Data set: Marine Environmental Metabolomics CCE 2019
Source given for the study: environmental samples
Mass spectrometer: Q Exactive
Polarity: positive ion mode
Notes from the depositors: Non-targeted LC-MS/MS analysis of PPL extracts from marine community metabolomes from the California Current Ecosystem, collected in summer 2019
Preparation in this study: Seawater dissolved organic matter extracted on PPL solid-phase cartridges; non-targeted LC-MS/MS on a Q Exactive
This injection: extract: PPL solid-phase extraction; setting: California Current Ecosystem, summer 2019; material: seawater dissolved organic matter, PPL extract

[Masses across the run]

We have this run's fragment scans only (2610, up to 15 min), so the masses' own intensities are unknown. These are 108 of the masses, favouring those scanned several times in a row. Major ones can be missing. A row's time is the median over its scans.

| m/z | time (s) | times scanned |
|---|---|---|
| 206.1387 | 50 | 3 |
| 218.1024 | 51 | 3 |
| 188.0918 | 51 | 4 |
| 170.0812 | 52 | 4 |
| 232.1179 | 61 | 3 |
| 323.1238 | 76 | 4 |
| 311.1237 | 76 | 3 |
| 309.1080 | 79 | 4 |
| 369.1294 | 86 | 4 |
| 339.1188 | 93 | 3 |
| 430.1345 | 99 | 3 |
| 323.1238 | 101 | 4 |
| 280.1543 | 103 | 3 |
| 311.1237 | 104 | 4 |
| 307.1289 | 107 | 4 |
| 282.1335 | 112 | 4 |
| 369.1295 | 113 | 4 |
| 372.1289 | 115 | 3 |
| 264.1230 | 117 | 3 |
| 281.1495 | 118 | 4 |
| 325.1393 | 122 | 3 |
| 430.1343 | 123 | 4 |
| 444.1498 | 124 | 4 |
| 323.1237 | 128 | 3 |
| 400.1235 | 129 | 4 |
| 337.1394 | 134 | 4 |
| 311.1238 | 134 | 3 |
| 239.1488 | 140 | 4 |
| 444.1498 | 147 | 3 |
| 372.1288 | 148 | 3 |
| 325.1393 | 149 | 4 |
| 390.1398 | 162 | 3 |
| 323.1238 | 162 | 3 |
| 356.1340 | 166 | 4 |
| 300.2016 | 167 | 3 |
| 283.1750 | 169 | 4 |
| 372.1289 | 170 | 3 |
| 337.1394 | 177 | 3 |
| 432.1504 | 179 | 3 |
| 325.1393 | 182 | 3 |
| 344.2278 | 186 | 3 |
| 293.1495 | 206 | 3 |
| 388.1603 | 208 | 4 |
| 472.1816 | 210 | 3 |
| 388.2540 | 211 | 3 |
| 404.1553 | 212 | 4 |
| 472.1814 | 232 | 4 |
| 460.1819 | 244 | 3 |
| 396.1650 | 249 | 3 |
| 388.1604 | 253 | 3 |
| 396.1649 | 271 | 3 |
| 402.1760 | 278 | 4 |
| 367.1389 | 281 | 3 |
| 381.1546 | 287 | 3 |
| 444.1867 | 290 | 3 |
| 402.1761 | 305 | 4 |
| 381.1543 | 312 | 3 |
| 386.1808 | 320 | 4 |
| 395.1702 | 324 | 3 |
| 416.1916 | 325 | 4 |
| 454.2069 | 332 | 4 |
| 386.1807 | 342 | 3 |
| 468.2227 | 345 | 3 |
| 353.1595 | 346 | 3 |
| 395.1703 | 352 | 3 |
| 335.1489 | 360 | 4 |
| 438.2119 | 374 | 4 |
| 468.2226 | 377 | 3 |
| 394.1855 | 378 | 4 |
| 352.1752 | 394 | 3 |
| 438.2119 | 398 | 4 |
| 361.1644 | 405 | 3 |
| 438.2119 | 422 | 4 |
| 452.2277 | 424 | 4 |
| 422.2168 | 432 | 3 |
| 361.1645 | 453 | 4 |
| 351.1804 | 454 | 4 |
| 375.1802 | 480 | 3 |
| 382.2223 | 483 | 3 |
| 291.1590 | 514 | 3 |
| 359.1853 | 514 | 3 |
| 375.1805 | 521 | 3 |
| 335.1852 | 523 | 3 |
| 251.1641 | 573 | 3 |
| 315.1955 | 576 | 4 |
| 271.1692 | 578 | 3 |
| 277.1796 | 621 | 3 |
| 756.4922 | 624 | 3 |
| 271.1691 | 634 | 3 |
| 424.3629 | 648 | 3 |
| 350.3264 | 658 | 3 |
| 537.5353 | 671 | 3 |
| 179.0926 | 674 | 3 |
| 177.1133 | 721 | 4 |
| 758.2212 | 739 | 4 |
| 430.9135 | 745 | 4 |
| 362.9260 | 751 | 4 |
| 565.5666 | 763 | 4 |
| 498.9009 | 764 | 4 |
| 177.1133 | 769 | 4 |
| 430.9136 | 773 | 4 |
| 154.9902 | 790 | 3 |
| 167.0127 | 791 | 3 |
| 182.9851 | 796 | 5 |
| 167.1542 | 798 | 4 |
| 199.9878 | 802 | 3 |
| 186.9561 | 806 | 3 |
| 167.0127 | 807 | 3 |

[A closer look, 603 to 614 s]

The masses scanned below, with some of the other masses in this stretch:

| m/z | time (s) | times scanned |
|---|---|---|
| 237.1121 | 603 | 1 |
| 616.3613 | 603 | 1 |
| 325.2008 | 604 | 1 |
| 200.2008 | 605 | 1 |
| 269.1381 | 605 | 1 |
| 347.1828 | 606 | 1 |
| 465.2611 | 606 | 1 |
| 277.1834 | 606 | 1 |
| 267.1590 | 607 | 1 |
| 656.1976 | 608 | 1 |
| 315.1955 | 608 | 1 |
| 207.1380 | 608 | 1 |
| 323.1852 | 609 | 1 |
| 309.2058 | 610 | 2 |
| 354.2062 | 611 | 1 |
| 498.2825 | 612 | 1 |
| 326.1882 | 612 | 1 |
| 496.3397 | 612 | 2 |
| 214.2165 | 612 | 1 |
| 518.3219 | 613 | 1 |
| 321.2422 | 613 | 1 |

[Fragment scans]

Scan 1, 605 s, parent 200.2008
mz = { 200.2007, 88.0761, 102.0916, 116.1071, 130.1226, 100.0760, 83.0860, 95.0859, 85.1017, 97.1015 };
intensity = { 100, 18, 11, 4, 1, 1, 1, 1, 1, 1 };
[M+H]+ of C12H25NO; probably Dodecanamide, CCCCCCCCCCCC(N)=O or a near isomer. Class: Fatty Acyls.
Peak formulas, by exact mass: 83.0860 C6H11+; 88.0761 C4H10NO+; 100.0760 C5H10NO+; 102.0916 C5H12NO+ (loss of C7H14); 116.1071 C6H14NO+ (loss of C6H12); 130.1226 C7H16NO+ (loss of C5H10); 200.2007 C12H26NO+ precursor

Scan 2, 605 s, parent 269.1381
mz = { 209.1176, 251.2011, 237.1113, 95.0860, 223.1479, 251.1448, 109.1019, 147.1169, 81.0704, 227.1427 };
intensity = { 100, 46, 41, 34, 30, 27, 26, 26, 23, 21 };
C14H21O5+; most likely C14H20O5 as [M+H]+. No structure assigned.
Peak formulas, by exact mass: 81.0704 C6H9+; 95.0860 C7H11+; 109.1019 C8H13+; 147.1169 C11H15+; 209.1176 C12H17O3+ (loss of C2H4O2)

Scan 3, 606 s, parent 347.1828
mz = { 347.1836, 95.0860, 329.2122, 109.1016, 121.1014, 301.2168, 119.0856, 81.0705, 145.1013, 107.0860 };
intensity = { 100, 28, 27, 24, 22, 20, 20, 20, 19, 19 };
C18H28NaO5+; most likely C18H28O5 as [M+Na]+. No structure assigned.
Peak formulas, by exact mass: 81.0705 C6H9+; 95.0860 C7H11+; 107.0860 C8H11+; 109.1016 C8H13+; 119.0856 C9H11+; 121.1014 C9H13+; 347.1836 C18H28NaO5+ precursor

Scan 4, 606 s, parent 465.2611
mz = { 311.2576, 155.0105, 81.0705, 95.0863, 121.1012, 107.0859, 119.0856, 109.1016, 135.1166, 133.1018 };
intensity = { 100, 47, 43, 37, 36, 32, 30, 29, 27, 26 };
Ion formula probably C22H42O8P+. A better scan would help confirm this.
Peak formulas, by exact mass: 81.0705 C6H9+; 95.0863 C7H11+; 107.0859 C8H11+; 109.1016 C8H13+; 119.0856 C9H11+; 121.1012 C9H13+; 135.1166 C10H15+; 155.0105 C3H8O5P+

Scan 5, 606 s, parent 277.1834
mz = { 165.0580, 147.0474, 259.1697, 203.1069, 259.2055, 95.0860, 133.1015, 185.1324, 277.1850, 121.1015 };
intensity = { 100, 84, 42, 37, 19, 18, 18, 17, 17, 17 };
Unknown.

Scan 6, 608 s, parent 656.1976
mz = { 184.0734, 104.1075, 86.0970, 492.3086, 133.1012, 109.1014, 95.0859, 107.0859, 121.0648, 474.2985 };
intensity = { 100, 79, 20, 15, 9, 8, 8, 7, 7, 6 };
Small ions: 121.0648 C8H9O+, 109.1014 C8H13+, 107.0859 C8H11+, 104.1075 C5H14NO+, 95.0859 C7H11+, 86.0970 C5H12N+.

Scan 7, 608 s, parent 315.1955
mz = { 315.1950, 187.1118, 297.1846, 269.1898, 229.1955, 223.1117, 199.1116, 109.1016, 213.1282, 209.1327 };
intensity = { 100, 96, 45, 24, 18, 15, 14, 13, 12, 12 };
Tentatively CC(C)c1ccc2c(c1)C(=O)CC1C(C)(C(=O)O)CCCC21C or a related isomer (C20H26O3, [M+H]+). Class: Prenol lipids.
Structure candidates for C20H26O3 [M+H]+, most likely first: CC(C)c1ccc2c(c1)C(=O)CC1C(C)(C(=O)O)CCCC21C 15%; not listed 85%
Peak formulas, by exact mass: 109.1016 C8H13+; 187.1118 C13H15O+; 199.1116 C14H15O+; 209.1327 C16H17+; 213.1282 C15H17O+; 229.1955 C17H25+ (loss of C3H2O3); 315.1950 C20H27O3+ precursor

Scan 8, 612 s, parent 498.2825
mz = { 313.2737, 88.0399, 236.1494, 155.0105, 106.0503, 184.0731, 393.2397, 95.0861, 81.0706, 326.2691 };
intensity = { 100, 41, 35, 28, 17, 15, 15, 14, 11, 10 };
Probably LPS 16:0, C22H44NO9P, as [M+H]+.
Peak formulas, by exact mass: 81.0706 C6H9+; 88.0399 C3H6NO2+; 95.0861 C7H11+; 106.0503 C3H8NO3+; 155.0105 C3H8O5P+; 184.0731 C5H15NO4P+; 236.1494 C10H22NO5+; 313.2737 C19H37O3+; 326.2691 C19H36NO3+

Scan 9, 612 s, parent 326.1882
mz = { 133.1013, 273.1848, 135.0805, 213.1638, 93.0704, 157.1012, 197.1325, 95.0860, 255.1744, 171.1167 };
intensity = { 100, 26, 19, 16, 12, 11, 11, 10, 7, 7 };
Small ions: 171.1167 C13H15+, 135.0805 C9H11O+, 95.0860 C7H11+, 93.0704 C7H9+. Formula candidates: C18H29ClNO2+, score 0.11.

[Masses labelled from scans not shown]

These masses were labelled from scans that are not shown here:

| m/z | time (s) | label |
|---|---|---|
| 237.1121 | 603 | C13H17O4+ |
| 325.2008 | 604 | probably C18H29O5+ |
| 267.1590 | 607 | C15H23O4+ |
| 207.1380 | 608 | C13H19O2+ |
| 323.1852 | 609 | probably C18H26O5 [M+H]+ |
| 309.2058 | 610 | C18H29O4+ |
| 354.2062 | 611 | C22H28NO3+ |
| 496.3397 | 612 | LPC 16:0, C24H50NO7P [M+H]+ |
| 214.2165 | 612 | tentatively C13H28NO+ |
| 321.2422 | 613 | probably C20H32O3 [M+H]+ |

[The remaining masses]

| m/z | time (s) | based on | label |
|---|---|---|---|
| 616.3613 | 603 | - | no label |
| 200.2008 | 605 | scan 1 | likely Dodecanamide or an isomer, C12H25NO [M+H]+, usually a lab contaminant |
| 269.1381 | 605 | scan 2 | probably C14H20O5 [M+H]+ |
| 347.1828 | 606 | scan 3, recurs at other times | probably C18H28O5 [M+Na]+ (perhaps background, or a peak's tail) |
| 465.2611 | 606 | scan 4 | tentatively C22H42O8P+ |
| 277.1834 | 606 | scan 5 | no label |
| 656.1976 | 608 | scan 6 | no label |
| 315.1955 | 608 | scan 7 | tentatively CC(C)c1ccc2c(c1)C(=O)CC1C(C)(C(=O)O)CCCC21C or an isomer, C20H26O3 [M+H]+ |
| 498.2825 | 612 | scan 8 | likely LPS 16:0, C22H44NO9P [M+H]+ |
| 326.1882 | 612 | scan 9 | no label |
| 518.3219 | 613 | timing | probably [M+Na]+ of the molecule that gives 496.3397 (LPC 16:0) |

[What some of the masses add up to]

- At 612 s, 2 masses probably come from one molecule, LPC 16:0 (C24H50NO7P): 496.3397 [M+H]+ and 518.3219 [M+Na]+.